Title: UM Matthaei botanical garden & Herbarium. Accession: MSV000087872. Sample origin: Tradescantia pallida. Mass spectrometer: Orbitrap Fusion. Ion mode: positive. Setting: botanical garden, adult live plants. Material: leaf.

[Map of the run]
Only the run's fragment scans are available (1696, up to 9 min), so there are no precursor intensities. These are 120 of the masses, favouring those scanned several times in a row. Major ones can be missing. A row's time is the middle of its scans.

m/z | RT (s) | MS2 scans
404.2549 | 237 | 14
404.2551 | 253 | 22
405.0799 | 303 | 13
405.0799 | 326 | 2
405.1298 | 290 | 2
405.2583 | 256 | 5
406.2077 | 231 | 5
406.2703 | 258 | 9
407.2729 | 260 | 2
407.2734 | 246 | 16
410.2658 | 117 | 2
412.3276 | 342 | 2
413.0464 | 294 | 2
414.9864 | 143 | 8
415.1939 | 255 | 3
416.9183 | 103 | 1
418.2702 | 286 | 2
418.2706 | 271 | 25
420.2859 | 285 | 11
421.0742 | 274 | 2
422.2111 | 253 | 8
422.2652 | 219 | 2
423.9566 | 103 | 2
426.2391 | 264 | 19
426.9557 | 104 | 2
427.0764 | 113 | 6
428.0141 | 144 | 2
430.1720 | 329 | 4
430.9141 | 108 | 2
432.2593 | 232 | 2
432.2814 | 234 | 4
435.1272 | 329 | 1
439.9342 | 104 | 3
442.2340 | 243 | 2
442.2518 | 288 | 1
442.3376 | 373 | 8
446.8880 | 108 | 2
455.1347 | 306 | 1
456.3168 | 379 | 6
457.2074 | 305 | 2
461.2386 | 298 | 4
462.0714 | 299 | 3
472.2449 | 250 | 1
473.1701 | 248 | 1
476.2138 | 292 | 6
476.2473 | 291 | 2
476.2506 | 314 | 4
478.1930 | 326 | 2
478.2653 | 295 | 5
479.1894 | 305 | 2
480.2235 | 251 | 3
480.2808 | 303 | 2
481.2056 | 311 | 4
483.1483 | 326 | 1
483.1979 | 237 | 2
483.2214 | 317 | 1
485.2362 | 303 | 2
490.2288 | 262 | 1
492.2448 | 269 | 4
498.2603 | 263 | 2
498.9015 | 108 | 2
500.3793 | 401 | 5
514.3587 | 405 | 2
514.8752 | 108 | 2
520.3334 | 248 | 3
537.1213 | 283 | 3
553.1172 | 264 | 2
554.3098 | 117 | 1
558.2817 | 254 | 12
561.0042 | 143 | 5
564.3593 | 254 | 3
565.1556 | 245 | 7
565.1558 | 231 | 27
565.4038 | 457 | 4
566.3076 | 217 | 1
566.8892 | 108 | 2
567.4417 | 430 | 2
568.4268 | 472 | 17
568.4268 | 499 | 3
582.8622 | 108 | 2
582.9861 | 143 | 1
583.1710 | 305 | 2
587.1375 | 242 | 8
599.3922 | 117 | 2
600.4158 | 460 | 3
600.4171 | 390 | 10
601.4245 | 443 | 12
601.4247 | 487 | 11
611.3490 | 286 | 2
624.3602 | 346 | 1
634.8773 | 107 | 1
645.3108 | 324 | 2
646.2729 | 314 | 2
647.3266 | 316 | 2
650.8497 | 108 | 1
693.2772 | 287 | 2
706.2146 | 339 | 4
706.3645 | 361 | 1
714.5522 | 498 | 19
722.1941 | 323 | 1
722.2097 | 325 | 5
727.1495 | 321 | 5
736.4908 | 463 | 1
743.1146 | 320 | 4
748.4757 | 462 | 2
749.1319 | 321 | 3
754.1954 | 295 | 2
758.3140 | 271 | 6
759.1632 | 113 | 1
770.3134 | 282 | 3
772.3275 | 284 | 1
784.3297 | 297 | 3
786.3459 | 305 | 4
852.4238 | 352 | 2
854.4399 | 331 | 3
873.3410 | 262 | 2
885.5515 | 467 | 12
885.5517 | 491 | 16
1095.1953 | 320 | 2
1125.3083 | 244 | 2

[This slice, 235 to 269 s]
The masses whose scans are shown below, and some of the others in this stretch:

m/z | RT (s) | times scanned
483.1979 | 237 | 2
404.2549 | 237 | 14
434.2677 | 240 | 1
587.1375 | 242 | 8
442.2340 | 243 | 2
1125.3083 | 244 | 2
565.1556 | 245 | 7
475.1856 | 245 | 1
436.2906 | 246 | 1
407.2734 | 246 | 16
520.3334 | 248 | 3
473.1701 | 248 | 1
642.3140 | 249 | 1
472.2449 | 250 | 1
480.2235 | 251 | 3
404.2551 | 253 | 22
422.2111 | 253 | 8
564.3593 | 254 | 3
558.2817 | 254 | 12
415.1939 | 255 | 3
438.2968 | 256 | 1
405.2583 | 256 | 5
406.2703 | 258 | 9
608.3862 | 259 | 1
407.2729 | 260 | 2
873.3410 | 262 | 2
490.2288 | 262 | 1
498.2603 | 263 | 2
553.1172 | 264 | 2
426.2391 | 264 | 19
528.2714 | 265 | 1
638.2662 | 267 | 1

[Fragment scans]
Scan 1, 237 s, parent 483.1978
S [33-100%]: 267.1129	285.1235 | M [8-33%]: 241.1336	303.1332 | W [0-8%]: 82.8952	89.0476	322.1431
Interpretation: C22H31N2O10+; most likely C22H30N2O10 as [M+H]+. No structure assigned. Confidence 0.96.
Peak assignments:
  241.1336 C15H17N2O+
  285.1235 C16H17N2O3+
  303.1332 C16H19N2O4+
  322.1431 C20H20NO3+

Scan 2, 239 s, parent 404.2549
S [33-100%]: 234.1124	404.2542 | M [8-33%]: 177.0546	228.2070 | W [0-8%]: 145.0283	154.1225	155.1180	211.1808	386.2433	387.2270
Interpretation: C22H34N3O4+; most likely C22H33N3O4 as [M+H]+. No structure assigned. Confidence 0.99.
Peak assignments:
  145.0283 C9H5O2+
  154.1225 C9H16NO+
  155.1180 C8H15N2O+
  177.0546 C10H9O3+
  211.1808 C12H23N2O+
  228.2070 C12H26N3O+
  234.1124 C13H16NO3+
  387.2270 C22H31N2O4+
  404.2542 C22H34N3O4+ (precursor)
Possible structures for C22H33N3O4 [M+H]+ (probability):
  CC=C(C)C(=O)NCCCCNCCCNC(=O)C=Cc1ccc(O)c(OC)c1 (in silico): 13%
  none of these: 87%

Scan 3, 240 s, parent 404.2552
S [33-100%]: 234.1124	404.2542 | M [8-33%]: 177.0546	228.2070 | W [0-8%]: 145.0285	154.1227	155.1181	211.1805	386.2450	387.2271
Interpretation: C22H34N3O4+; most likely C22H33N3O4 as [M+H]+. No structure assigned. Confidence 0.99.
Peak assignments:
  145.0285 C9H5O2+
  154.1227 C9H16NO+
  177.0546 C10H9O3+
  228.2070 C12H26N3O+
  234.1124 C13H16NO3+
  386.2450 C22H32N3O3+
  387.2271 C22H31N2O4+
  404.2542 C22H34N3O4+ (precursor)
Possible structures for C22H33N3O4 [M+H]+ (probability):
  CC=C(C)C(=O)NCCCCNCCCNC(=O)C=Cc1ccc(O)c(OC)c1 (in silico): 13%
  none of these: 87%

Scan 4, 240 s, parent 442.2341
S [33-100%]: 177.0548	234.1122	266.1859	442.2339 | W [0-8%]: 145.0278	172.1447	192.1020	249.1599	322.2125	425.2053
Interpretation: C24H32N3O5+; most likely C24H31N3O5 as [M+H]+. No structure assigned. Confidence 0.99.
Peak assignments:
  145.0278 C9H5O2+
  172.1447 C8H18N3O+
  177.0548 C10H9O3+
  192.1020 C11H14NO2+
  234.1122 C13H16NO3+
  249.1599 C14H21N2O2+
  266.1859 C14H24N3O2+
  322.2125 C17H28N3O3+
  442.2339 C24H32N3O5+ (precursor)
Possible structures for C24H31N3O5 [M+H]+ (probability):
  COc1cc(C=CC(=O)NCCCNCCCCNC(=O)c2ccc(O)cc2)ccc1O (in silico): 15%
  none of these: 85%

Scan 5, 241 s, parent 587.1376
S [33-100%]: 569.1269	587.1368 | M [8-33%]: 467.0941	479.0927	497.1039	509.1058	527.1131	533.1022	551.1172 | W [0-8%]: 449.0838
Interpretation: Formula C26H28O14, ion [M+Na]+. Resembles Schaftoside (O=c1cc(-c2ccc(O)cc2)oc2c(C3OCC(O)C(O)C3O)c(O)c(C3OC(CO)C(O)C(O)C3O)c(O)c12) but not peak for peak; possibly an isomer. Alternative with the same formula: Isoschaftoside (O=c1cc(-c2ccc(O)cc2)oc2c(C3OC(CO)C(O)C(O)C3O)c(O)c(C3OCC(O)C(O)C3O)c(O)c12).
Peak assignments:
  449.0838 C22H18NaO9+
  467.0941 C22H20NaO10+
  509.1058 C24H22NaO11+
  569.1269 C26H26NaO13+
  587.1368 C26H28NaO14+ (precursor)

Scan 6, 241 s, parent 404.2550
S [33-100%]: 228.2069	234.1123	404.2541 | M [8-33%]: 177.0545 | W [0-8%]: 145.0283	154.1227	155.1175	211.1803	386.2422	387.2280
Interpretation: C22H34N3O4+; most likely C22H33N3O4 as [M+H]+. No structure assigned. Confidence 0.99.
Peak assignments:
  145.0283 C9H5O2+
  154.1227 C9H16NO+
  177.0545 C10H9O3+
  228.2069 C12H26N3O+
  234.1123 C13H16NO3+
  387.2280 C22H31N2O4+
  404.2541 C22H34N3O4+ (precursor)
Possible structures for C22H33N3O4 [M+H]+ (probability):
  CC=C(C)C(=O)NCCCCNCCCNC(=O)C=Cc1ccc(O)c(OC)c1 (in silico): 13%
  none of these: 87%

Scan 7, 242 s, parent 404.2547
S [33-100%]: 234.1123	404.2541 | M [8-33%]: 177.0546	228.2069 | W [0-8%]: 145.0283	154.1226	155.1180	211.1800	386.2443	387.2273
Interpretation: C22H34N3O4+; most likely C22H33N3O4 as [M+H]+. No structure assigned. Confidence 0.99.
Peak assignments:
  145.0283 C9H5O2+
  154.1226 C9H16NO+
  155.1180 C8H15N2O+
  177.0546 C10H9O3+
  211.1800 C12H23N2O+
  228.2069 C12H26N3O+
  234.1123 C13H16NO3+
  387.2273 C22H31N2O4+
  404.2541 C22H34N3O4+ (precursor)
Possible structures for C22H33N3O4 [M+H]+ (probability):
  CC=C(C)C(=O)NCCCCNCCCNC(=O)C=Cc1ccc(O)c(OC)c1 (in silico): 13%
  none of these: 87%

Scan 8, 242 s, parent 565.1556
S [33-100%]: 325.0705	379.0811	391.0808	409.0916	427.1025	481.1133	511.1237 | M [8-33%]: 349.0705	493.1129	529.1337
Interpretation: Comes out with scan 5, and the two masses fit one molecule, C26H28O14, as [M+Na]+ there and [M+H]+ here. From this scan alone: Isoschaftoside, C26H28O14, [M+H]+, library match (level 2). SMILES O=c1cc(-c2ccc(O)cc2)oc2c(C3OC(CO)C(O)C(O)C3O)c(O)c(C3OCC(O)C(O)C3O)c(O)c12 The spectrum does not separate it from Schaftoside (O=c1cc(-c2ccc(O)cc2)oc2c(C3OCC(O)C(O)C3O)c(O)c(C3OC(CO)C(O)C(O)C3O)c(O)c12).
Peak assignments:
  325.0705 C18H13O6+
  427.1025 C22H19O9+
  481.1133 C25H21O10+
  493.1129 C26H21O10+
  511.1237 C26H23O11+
  529.1337 C26H25O12+

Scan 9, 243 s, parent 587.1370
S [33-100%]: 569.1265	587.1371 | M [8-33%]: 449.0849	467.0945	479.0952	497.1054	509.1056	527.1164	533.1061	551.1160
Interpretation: Comes out with scan 8, and the two masses fit one molecule, C26H28O14, as [M+H]+ there and [M+Na]+ here. From this scan alone: Formula C26H28O14, ion [M+Na]+. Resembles Schaftoside (O=c1cc(-c2ccc(O)cc2)oc2c(C3OCC(O)C(O)C3O)c(O)c(C3OC(CO)C(O)C(O)C3O)c(O)c12) but not peak for peak; possibly an isomer. Could also be Isoschaftoside (O=c1cc(-c2ccc(O)cc2)oc2c(C3OC(CO)C(O)C(O)C3O)c(O)c(C3OCC(O)C(O)C3O)c(O)c12).
Peak assignments:
  449.0849 C22H18NaO9+
  467.0945 C22H20NaO10+
  479.0952 C23H20NaO10+
  497.1054 C23H22NaO11+
  509.1056 C24H22NaO11+
  527.1164 C24H24NaO12+
  569.1265 C26H26NaO13+
  587.1371 C26H28NaO14+ (precursor)

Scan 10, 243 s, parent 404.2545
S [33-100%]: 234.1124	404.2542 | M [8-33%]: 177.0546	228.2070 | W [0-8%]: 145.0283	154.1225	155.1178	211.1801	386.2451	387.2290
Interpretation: C22H34N3O4+; most likely C22H33N3O4 as [M+H]+. No structure assigned. Confidence 0.99.
Peak assignments:
  145.0283 C9H5O2+
  154.1225 C9H16NO+
  177.0546 C10H9O3+
  228.2070 C12H26N3O+
  234.1124 C13H16NO3+
  387.2290 C22H31N2O4+
  404.2542 C22H34N3O4+ (precursor)
Possible structures for C22H33N3O4 [M+H]+ (probability):
  CC=C(C)C(=O)NCCCCNCCCNC(=O)C=Cc1ccc(O)c(OC)c1 (in silico): 13%
  none of these: 87%

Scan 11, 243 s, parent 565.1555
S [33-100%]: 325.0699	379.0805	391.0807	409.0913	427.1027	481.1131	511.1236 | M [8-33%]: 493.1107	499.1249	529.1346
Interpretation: Comes out with scan 5, and together they fit one molecule, C26H28O14, as [M+Na]+ there and [M+H]+ here. From this scan alone: Level 2: Isoschaftoside | C26H28O14 | [M+H]+ | O=c1cc(-c2ccc(O)cc2)oc2c(C3OC(CO)C(O)C(O)C3O)c(O)c(C3OCC(O)C(O)C3O)c(O)c12 The spectrum does not separate it from Schaftoside (O=c1cc(-c2ccc(O)cc2)oc2c(C3OCC(O)C(O)C3O)c(O)c(C3OC(CO)C(O)C(O)C3O)c(O)c12).
Peak assignments:
  325.0699 C18H13O6+
  427.1027 C22H19O9+
  481.1131 C25H21O10+
  499.1249 C25H23O11+
  511.1236 C26H23O11+
  529.1346 C26H25O12+

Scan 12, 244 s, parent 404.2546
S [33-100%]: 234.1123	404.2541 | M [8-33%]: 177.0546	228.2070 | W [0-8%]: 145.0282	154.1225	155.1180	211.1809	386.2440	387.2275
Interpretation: C22H34N3O4+; most likely C22H33N3O4 as [M+H]+. No structure assigned. Confidence 0.99.
Peak assignments:
  145.0282 C9H5O2+
  154.1225 C9H16NO+
  177.0546 C10H9O3+
  228.2070 C12H26N3O+
  234.1123 C13H16NO3+
  404.2541 C22H34N3O4+ (precursor)
Possible structures for C22H33N3O4 [M+H]+ (probability):
  CC=C(C)C(=O)NCCCCNCCCNC(=O)C=Cc1ccc(O)c(OC)c1 (in silico): 13%
  none of these: 87%

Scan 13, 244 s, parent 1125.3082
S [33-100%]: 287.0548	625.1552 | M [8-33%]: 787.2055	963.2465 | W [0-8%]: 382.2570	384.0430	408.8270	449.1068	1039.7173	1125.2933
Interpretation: [M]+ of C53H57O27; a weak lead is Peonidin-3-caffeoyl-feruloyl sophoroside-5-glucoside, COc1cc(C=CC(=O)OCC2OC(OC3C(Oc4cc5c(OC6OC(CO)C(O)C(O)C6O)cc(O)cc5[o+]c4-c4ccc(O)c(OC)c4)OC(COC(=O)C=Cc4ccc(O)c(O)c4)C(O)C3O)C(O)C(O)C2O)ccc1O or something close to it. Confidence 0.53.
Peak assignments:
  287.0548 C15H11O6+
  625.1552 C31H29O14+

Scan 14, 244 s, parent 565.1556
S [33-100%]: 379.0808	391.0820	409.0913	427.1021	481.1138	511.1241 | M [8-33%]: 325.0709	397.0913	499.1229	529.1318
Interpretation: Elutes with scan 5, and the two masses fit one molecule, C26H28O14, as [M+Na]+ there and [M+H]+ here. From this scan alone: C26H28O14, seen as [M+H]+. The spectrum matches Isoschaftoside, O=c1cc(-c2ccc(O)cc2)oc2c(C3OC(CO)C(O)C(O)C3O)c(O)c(C3OCC(O)C(O)C3O)c(O)c12 (MSI level 2). Alternative with the same formula: Schaftoside (O=c1cc(-c2ccc(O)cc2)oc2c(C3OCC(O)C(O)C3O)c(O)c(C3OC(CO)C(O)C(O)C3O)c(O)c12).
Peak assignments:
  325.0709 C18H13O6+
  397.0913 C21H17O8+
  427.1021 C22H19O9+
  481.1138 C25H21O10+
  499.1229 C25H23O11+
  511.1241 C26H23O11+

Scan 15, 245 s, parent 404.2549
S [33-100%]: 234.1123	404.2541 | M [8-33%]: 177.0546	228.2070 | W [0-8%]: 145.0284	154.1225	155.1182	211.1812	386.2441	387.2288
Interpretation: C22H34N3O4+; most likely C22H33N3O4 as [M+H]+. No structure assigned. Confidence 0.99.
Peak assignments:
  145.0284 C9H5O2+
  154.1225 C9H16NO+
  177.0546 C10H9O3+
  228.2070 C12H26N3O+
  234.1123 C13H16NO3+
  387.2288 C22H31N2O4+
  404.2541 C22H34N3O4+ (precursor)
Possible structures for C22H33N3O4 [M+H]+ (probability):
  CC=C(C)C(=O)NCCCCNCCCNC(=O)C=Cc1ccc(O)c(OC)c1 (in silico): 13%
  none of these: 87%

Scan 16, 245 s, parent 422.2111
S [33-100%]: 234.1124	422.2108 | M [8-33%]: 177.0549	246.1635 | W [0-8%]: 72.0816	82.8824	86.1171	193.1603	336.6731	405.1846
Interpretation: C21H32N3O4S+; most likely C21H31N3O4S as [M+H]+. No structure assigned. Confidence 0.91.
Peak assignments:
  72.0816 C4H10N+
  177.0549 C10H9O3+
  234.1124 C13H16NO3+
  246.1635 C11H24N3OS+
  405.1846 C21H29N2O4S+
  422.2108 C21H32N3O4S+ (precursor)
Possible structures for C21H31N3O4S [M+H]+ (probability):
  COc1cc(C=CC(=O)NCCCNCCCCNC(=O)C=CSC)ccc1O (in silico): 12%
  CC=C(S)C(=O)NCCCCNCCCNC(=O)C=Cc1ccc(O)c(OC)c1 (in silico): 3%
  none of these: 85%

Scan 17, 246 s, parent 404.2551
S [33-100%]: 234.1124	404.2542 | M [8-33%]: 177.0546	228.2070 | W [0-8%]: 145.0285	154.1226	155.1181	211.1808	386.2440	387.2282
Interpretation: C22H34N3O4+; most likely C22H33N3O4 as [M+H]+. No structure assigned. Confidence 0.99.
Peak assignments:
  154.1226 C9H16NO+
  177.0546 C10H9O3+
  228.2070 C12H26N3O+
  234.1124 C13H16NO3+
  387.2282 C22H31N2O4+
  404.2542 C22H34N3O4+ (precursor)
Possible structures for C22H33N3O4 [M+H]+ (probability):
  CC=C(C)C(=O)NCCCCNCCCNC(=O)C=Cc1ccc(O)c(OC)c1 (in silico): 13%
  none of these: 87%

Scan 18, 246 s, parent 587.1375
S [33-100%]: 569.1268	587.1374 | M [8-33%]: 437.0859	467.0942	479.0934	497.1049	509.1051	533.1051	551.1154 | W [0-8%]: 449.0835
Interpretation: Appears at about the same time as scan 8, and the two masses fit one molecule, C26H28O14, as [M+H]+ there and [M+Na]+ here. From this scan alone: Formula C26H28O14, ion [M+Na]+. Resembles Schaftoside (O=c1cc(-c2ccc(O)cc2)oc2c(C3OCC(O)C(O)C3O)c(O)c(C3OC(CO)C(O)C(O)C3O)c(O)c12) but not peak for peak; possibly an isomer. Alternative with the same formula: Isoschaftoside (O=c1cc(-c2ccc(O)cc2)oc2c(C3OC(CO)C(O)C(O)C3O)c(O)c(C3OCC(O)C(O)C3O)c(O)c12).
Peak assignments:
  449.0835 C22H18NaO9+
  467.0942 C22H20NaO10+
  497.1049 C23H22NaO11+
  509.1051 C24H22NaO11+
  569.1268 C26H26NaO13+
  587.1374 C26H28NaO14+ (precursor)

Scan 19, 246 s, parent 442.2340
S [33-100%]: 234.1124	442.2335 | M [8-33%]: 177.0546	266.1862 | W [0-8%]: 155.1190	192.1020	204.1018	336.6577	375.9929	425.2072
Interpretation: C24H32N3O5+; most likely C24H31N3O5 as [M+H]+. No structure assigned. Confidence 0.99.
Peak assignments:
  177.0546 C10H9O3+
  192.1020 C11H14NO2+
  204.1018 C12H14NO2+
  234.1124 C13H16NO3+
  266.1862 C14H24N3O2+
  425.2072 C24H29N2O5+
  442.2335 C24H32N3O5+ (precursor)
Possible structures for C24H31N3O5 [M+H]+ (probability):
  COc1cc(C=CC(=O)NCCCNCCCCNC(=O)c2ccc(O)cc2)ccc1O (in silico): 15%
  none of these: 85%

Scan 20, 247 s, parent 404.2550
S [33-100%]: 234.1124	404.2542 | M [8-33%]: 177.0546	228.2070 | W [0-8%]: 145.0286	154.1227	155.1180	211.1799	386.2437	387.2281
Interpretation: C22H34N3O4+; most likely C22H33N3O4 as [M+H]+. No structure assigned. Confidence 0.99.
Peak assignments:
  154.1227 C9H16NO+
  177.0546 C10H9O3+
  228.2070 C12H26N3O+
  234.1124 C13H16NO3+
  387.2281 C22H31N2O4+
  404.2542 C22H34N3O4+ (precursor)
Possible structures for C22H33N3O4 [M+H]+ (probability):
  CC=C(C)C(=O)NCCCCNCCCNC(=O)C=Cc1ccc(O)c(OC)c1 (in silico): 13%
  none of these: 87%

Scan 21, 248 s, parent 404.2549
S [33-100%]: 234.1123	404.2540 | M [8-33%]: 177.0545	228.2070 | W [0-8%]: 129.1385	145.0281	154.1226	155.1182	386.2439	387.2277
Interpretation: C22H34N3O4+; most likely C22H33N3O4 as [M+H]+. No structure assigned. Confidence 0.99.
Peak assignments:
  154.1226 C9H16NO+
  177.0545 C10H9O3+
  228.2070 C12H26N3O+
  234.1123 C13H16NO3+
  387.2277 C22H31N2O4+
  404.2540 C22H34N3O4+ (precursor)
Possible structures for C22H33N3O4 [M+H]+ (probability):
  CC=C(C)C(=O)NCCCCNCCCNC(=O)C=Cc1ccc(O)c(OC)c1 (in silico): 13%
  none of these: 87%

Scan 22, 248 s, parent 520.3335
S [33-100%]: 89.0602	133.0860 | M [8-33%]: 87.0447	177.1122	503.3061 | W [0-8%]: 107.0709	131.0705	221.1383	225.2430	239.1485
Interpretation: Level 2: undecaethylene glycol | C22H46O12 | [M+NH4]+ | OCCOCCOCCOCCOCCOCCOCCOCCOCCOCCOCCO.
Peak assignments:
  87.0447 C4H7O2+
  89.0602 C4H9O2+
  131.0705 C6H11O3+
  133.0860 C6H13O3+
  177.1122 C8H17O4+
  221.1383 C10H21O5+
  503.3061 C22H47O12+

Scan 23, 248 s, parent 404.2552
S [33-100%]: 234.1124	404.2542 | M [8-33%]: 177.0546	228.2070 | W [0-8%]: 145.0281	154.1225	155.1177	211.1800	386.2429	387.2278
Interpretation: C22H34N3O4+; most likely C22H33N3O4 as [M+H]+. No structure assigned. Confidence 0.99.
Peak assignments:
  154.1225 C9H16NO+
  177.0546 C10H9O3+
  228.2070 C12H26N3O+
  234.1124 C13H16NO3+
  387.2278 C22H31N2O4+
  404.2542 C22H34N3O4+ (precursor)
Possible structures for C22H33N3O4 [M+H]+ (probability):
  CC=C(C)C(=O)NCCCCNCCCNC(=O)C=Cc1ccc(O)c(OC)c1 (in silico): 13%
  none of these: 87%

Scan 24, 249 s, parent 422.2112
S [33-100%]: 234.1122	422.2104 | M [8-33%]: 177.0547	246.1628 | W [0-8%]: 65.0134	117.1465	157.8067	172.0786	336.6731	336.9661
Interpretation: C21H32N3O4S+; most likely C21H31N3O4S as [M+H]+. No structure assigned. Confidence 0.90. Class: Phenols.
Peak assignments:
  65.0134 C3HN2+
  172.0786 C8H14NOS+
  177.0547 C10H9O3+
  234.1122 C13H16NO3+
  246.1628 C16H22O2+•
  422.2104 C21H32N3O4S+ (precursor)
Possible structures for C21H31N3O4S [M+H]+ (probability):
  COc1cc(C=CC(=O)NCCCNCCCCNC(=O)C=CSC)ccc1O (in silico): 12%
  CC=C(S)C(=O)NCCCCNCCCNC(=O)C=Cc1ccc(O)c(OC)c1 (in silico): 3%
  none of these: 85%

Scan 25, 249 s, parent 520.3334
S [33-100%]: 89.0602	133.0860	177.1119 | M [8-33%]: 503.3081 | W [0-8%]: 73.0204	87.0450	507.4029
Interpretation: Putatively undecaethylene glycol (C22H46O12, [M+NH4]+): C(COCCOCCOCCOCCOCCOCCOCCO)OCCOCCOCCO.
Peak assignments:
  87.0450 C4H7O2+
  89.0602 C4H9O2+
  133.0860 C6H13O3+
  177.1119 C8H17O4+
  503.3081 C22H47O12+

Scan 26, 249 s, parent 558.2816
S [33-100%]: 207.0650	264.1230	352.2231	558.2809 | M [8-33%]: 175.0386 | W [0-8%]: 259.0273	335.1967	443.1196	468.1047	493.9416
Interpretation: C29H40N3O8+; most likely C29H39N3O8 as [M+H]+. No structure assigned. Confidence 0.97.
Peak assignments:
  175.0386 C10H7O3+
  207.0650 C11H11O4+
  264.1230 C14H18NO4+
  335.1967 C18H27N2O4+
  352.2231 C18H30N3O4+
  558.2809 C29H40N3O8+ (precursor)
Possible structures for C29H39N3O8 [M+H]+ (probability):
  N(1),N(8)-bis(sinapoyl)-spermidine, COc1cc(C=CC(=O)NCCCCNCCCNC(=O)C=Cc2cc(OC)c(O)c(OC)c2)cc(OC)c1O: 54%
  COc1cc(C=CC(=O)NCCCCN(CCCN)C(=O)C=Cc2cc(OC)c(O)c(OC)c2)cc(OC)c1O: 11%
  COc1cc(C=CC(=O)NCCCN(CCCCN)C(=O)C=Cc2cc(OC)c(O)c(OC)c2)cc(OC)c1O: 9%
  none of these: 26%

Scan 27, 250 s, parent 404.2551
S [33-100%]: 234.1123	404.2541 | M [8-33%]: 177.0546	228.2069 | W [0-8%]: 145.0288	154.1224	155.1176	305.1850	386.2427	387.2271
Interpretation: C22H34N3O4+; most likely C22H33N3O4 as [M+H]+. No structure assigned. Confidence 0.99.
Peak assignments:
  154.1224 C9H16NO+
  177.0546 C10H9O3+
  228.2069 C12H26N3O+
  234.1123 C13H16NO3+
  387.2271 C22H31N2O4+
  404.2541 C22H34N3O4+ (precursor)
Possible structures for C22H33N3O4 [M+H]+ (probability):
  CC=C(C)C(=O)NCCCCNCCCNC(=O)C=Cc1ccc(O)c(OC)c1 (in silico): 13%
  none of these: 87%

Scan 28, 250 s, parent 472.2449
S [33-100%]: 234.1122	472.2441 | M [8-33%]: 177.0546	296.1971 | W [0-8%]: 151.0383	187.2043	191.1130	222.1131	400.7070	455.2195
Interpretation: C25H34N3O6+; most likely C25H33N3O6 as [M+H]+. No structure assigned. Confidence 0.95.
Peak assignments:
  177.0546 C10H9O3+
  222.1131 C12H16NO3+
  234.1122 C13H16NO3+
  296.1971 C15H26N3O3+
  455.2195 C25H31N2O6+
  472.2441 C25H34N3O6+ (precursor)
Possible structures for C25H33N3O6 [M+H]+ (probability):
  COc1cc(C=CC(=O)NCCCNCCCCNC(=O)c2ccc(O)c(OC)c2)ccc1O (in silico): 21%
  none of these: 79%

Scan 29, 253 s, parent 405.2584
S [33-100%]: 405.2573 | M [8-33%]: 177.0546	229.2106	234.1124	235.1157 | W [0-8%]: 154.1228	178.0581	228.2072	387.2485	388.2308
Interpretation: Tentative composition C22H34N3O4+. What was isolated is the M+1 isotope of that ion.

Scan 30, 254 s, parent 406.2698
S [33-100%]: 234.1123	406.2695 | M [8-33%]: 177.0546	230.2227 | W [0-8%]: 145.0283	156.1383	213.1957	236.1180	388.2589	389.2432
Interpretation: C22H36N3O4+; most likely C22H35N3O4 as [M+H]+. No structure assigned. Confidence 0.99.
Peak assignments:
  145.0283 C9H5O2+
  156.1383 C9H18NO+
  177.0546 C10H9O3+
  230.2227 C12H28N3O+
  234.1123 C13H16NO3+
  389.2432 C22H33N2O4+
  406.2695 C22H36N3O4+ (precursor)
Possible structures for C22H35N3O4 [M+H]+ (probability):
  CCCCC(=O)NCCCCNCCCNC(=O)C=Cc1ccc(O)c(OC)c1 (in silico): 12%
  CCC(C)C(=O)NCCCCNCCCNC(=O)C=Cc1ccc(O)c(OC)c1 (in silico): 4%
  none of these: 84%

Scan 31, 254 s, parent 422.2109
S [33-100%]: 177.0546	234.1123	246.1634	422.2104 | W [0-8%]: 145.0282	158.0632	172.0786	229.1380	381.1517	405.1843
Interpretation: C21H32N3O4S+; most likely C21H31N3O4S as [M+H]+. No structure assigned. Confidence 0.91. Class: Phenols.
Peak assignments:
  145.0282 C9H5O2+
  158.0632 C7H12NOS+
  172.0786 C8H14NOS+
  177.0546 C10H9O3+
  229.1380 C11H21N2OS+
  234.1123 C13H16NO3+
  246.1634 C11H24N3OS+
  405.1843 C21H29N2O4S+
  422.2104 C21H32N3O4S+ (precursor)
Possible structures for C21H31N3O4S [M+H]+ (probability):
  COc1cc(C=CC(=O)NCCCNCCCCNC(=O)C=CSC)ccc1O (in silico): 12%
  CC=C(S)C(=O)NCCCCNCCCNC(=O)C=Cc1ccc(O)c(OC)c1 (in silico): 3%
  none of these: 85%

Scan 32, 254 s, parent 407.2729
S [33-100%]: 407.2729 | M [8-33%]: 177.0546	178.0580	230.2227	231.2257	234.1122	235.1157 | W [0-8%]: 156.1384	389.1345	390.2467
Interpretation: Tentative composition C22H36N3O4+. What was isolated is the M+1 isotope of that ion.

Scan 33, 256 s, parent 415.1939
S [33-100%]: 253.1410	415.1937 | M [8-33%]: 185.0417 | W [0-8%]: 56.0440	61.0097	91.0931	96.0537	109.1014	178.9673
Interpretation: Tentative composition C18H32NaO9+. Confidence 0.82.
Peak assignments:
  109.1014 C8H13+
  185.0417 C6H10NaO5+
  253.1410 C12H22NaO4+
  415.1937 C18H32NaO9+ (precursor)

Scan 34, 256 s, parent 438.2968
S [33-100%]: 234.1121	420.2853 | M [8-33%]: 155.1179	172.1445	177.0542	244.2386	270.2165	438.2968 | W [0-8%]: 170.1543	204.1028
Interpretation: Ion C23H40N3O5+; neutral C23H39N3O5, RDBE 6; structure open.
Peak assignments:
  155.1179 C8H15N2O+
  170.1543 C10H20NO+
  172.1445 C8H18N3O+
  177.0542 C10H9O3+
  204.1028 C12H14NO2+
  234.1121 C13H16NO3+
  244.2386 C13H30N3O+
  420.2853 C23H38N3O4+
  438.2968 C23H40N3O5+ (precursor)

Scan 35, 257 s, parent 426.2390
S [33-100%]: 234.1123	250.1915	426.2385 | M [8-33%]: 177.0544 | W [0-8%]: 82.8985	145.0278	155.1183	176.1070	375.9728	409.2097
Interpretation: C24H32N3O4+; most likely C24H31N3O4 as [M+H]+. No structure assigned. Confidence 0.96.
Peak assignments:
  145.0278 C9H5O2+
  155.1183 C8H15N2O+
  176.1070 C11H14NO+
  177.0544 C10H9O3+
  234.1123 C13H16NO3+
  250.1915 C14H24N3O+
  426.2385 C24H32N3O4+ (precursor)
Possible structures for C24H31N3O4 [M+H]+ (probability):
  COc1cc(C=CC(=O)NCCCNCCCCNC(=O)c2ccccc2)ccc1O (in silico): 15%
  COc1cc(C=CC(=O)N(CCCN)CCCCNC(=O)c2ccccc2)ccc1O (in silico): 3%
  none of these: 82%

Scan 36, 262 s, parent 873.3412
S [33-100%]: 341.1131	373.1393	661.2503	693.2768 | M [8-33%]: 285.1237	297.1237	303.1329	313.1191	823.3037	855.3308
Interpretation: Mass differences fit H2O to 855.3308, C6H12O6 to 693.2768. No confident formula. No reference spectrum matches.

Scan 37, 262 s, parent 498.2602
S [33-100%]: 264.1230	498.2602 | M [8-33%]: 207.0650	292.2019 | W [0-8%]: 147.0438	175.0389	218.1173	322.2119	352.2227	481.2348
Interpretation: C27H36N3O6+; most likely C27H35N3O6 as [M+H]+. No structure assigned. Confidence 0.99.
Peak assignments:
  147.0438 C9H7O2+
  175.0389 C10H7O3+
  207.0650 C11H11O4+
  218.1173 C13H16NO2+
  264.1230 C14H18NO4+
  292.2019 C16H26N3O2+
  322.2119 C17H28N3O3+
  352.2227 C18H30N3O4+
  481.2348 C27H33N2O6+
  498.2602 C27H36N3O6+ (precursor)
Possible structures for C27H35N3O6 [M+H]+ (probability):
  COc1cc(C=CC(=O)N(CCCN)CCCCNC(=O)C=Cc2ccc(O)cc2)cc(OC)c1O (in silico): 6%
  COc1cc(C=CC(=O)NCCCNCCCCNC(=O)C=Cc2ccc(O)cc2)cc(OC)c1O (in silico): 5%
  COc1cc(C=CC(=O)NCCCN(CCCCN)C(=O)C=Cc2ccc(O)cc2)cc(OC)c1O (in silico): 4%
  none of these: 85%

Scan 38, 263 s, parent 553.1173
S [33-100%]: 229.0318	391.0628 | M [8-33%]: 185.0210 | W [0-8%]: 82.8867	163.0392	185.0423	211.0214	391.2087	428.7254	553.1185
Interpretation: C22H26NaO15+; most likely C22H26O15 as [M+Na]+. No structure assigned. Confidence 0.99.
Peak assignments:
  185.0210 C9H6NaO3+
  211.0214 C7H8NaO6+
  229.0318 C7H10NaO7+
  391.0628 C16H16NaO10+
  553.1185 C22H26NaO15+ (precursor)

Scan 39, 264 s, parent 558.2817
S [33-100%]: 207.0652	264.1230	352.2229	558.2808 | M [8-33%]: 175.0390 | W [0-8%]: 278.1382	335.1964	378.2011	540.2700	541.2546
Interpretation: C29H40N3O8+; most likely C29H39N3O8 as [M+H]+. No structure assigned. Confidence 1.00.
Peak assignments:
  175.0390 C10H7O3+
  207.0652 C11H11O4+
  264.1230 C14H18NO4+
  278.1382 C15H20NO4+
  335.1964 C18H27N2O4+
  352.2229 C18H30N3O4+
  541.2546 C29H37N2O8+
  558.2808 C29H40N3O8+ (precursor)
Possible structures for C29H39N3O8 [M+H]+ (probability):
  N(1),N(8)-bis(sinapoyl)-spermidine, COc1cc(C=CC(=O)NCCCCNCCCNC(=O)C=Cc2cc(OC)c(O)c(OC)c2)cc(OC)c1O: 54%
  COc1cc(C=CC(=O)NCCCCN(CCCN)C(=O)C=Cc2cc(OC)c(O)c(OC)c2)cc(OC)c1O: 11%
  COc1cc(C=CC(=O)NCCCN(CCCCN)C(=O)C=Cc2cc(OC)c(O)c(OC)c2)cc(OC)c1O: 9%
  none of these: 26%

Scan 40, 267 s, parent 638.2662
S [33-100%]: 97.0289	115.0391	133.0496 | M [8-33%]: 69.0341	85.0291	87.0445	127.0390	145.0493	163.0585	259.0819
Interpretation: [M+NH4]+ of C27H40O16; a weak lead is C=CCc1ccc(OC2OC(COC3OCC(O)C(O)C3O)C(O)C(O)C2OC2OC(CO)C(O)C(O)C2O)c(OC)c1 or something close to it. Confidence 0.52.
Peak assignments:
  69.0341 C4H5O+
  85.0291 C4H5O2+
  87.0445 C4H7O2+
  97.0289 C5H5O2+
  115.0391 C5H7O3+
  127.0390 C6H7O3+
  133.0496 C5H9O4+
  145.0493 C6H9O4+
  259.0819 C11H15O7+
Possible structures for C27H40O16 [M+NH4]+ (probability):
  C=CCc1ccc(OC2OC(COC3OCC(O)C(O)C3O)C(O)C(O)C2OC2OC(CO)C(O)C(O)C2O)c(OC)c1: 22%
  none of these: 78%

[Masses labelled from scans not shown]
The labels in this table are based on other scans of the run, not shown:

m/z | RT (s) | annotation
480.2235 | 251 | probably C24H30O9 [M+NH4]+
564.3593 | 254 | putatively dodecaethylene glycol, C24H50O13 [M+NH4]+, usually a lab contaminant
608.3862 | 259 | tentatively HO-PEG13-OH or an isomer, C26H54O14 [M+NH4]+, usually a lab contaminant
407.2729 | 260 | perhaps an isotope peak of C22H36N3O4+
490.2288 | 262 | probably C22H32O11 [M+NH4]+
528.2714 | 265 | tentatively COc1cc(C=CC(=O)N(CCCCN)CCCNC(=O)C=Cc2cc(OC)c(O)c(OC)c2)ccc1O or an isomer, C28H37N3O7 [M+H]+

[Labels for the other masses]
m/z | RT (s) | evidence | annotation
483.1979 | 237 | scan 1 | probably C22H30N2O10 [M+H]+
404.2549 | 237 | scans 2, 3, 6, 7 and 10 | probably C22H33N3O4 [M+H]+
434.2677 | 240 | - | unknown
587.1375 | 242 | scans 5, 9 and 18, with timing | tentatively Schaftoside or an isomer, C26H28O14 [M+Na]+, though it may just be [M+Na]+ of the molecule that gives 565.1556 (putatively Isoschaftoside or an isomer)
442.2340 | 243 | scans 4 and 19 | probably C24H31N3O5 [M+H]+
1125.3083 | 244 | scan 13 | tentatively Peonidin-3-caffeoyl-feruloyl sophoroside-5-glucoside or an isomer, C53H57O27 [M]+
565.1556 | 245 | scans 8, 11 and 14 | putatively Isoschaftoside or an isomer, C26H28O14 [M+H]+
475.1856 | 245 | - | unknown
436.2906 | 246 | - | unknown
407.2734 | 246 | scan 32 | perhaps an isotope peak of C22H36N3O4+
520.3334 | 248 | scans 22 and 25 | putatively undecaethylene glycol, C22H46O12 [M+NH4]+, usually a lab contaminant
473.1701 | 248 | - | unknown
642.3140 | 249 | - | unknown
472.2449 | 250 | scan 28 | probably C25H33N3O6 [M+H]+
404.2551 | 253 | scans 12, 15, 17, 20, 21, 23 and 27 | probably C22H33N3O4 [M+H]+
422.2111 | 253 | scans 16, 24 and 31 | probably C21H31N3O4S [M+H]+
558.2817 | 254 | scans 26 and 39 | probably C29H39N3O8 [M+H]+
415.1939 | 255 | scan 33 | tentatively C18H32NaO9+
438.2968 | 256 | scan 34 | C23H40N3O5+
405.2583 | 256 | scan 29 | perhaps an isotope peak of C22H34N3O4+
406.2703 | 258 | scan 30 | probably C22H35N3O4 [M+H]+
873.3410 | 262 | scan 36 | unknown
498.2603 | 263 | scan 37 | probably C27H35N3O6 [M+H]+
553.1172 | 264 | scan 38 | probably C22H26O15 [M+Na]+
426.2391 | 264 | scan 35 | probably C24H31N3O4 [M+H]+
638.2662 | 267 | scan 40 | tentatively C=CCc1ccc(OC2OC(COC3OCC(O)C(O)C3O)C(O)C(O)C2OC2OC(CO)C(O)C(O)C2O)c(OC)c1 or an isomer, C27H40O16 [M+NH4]+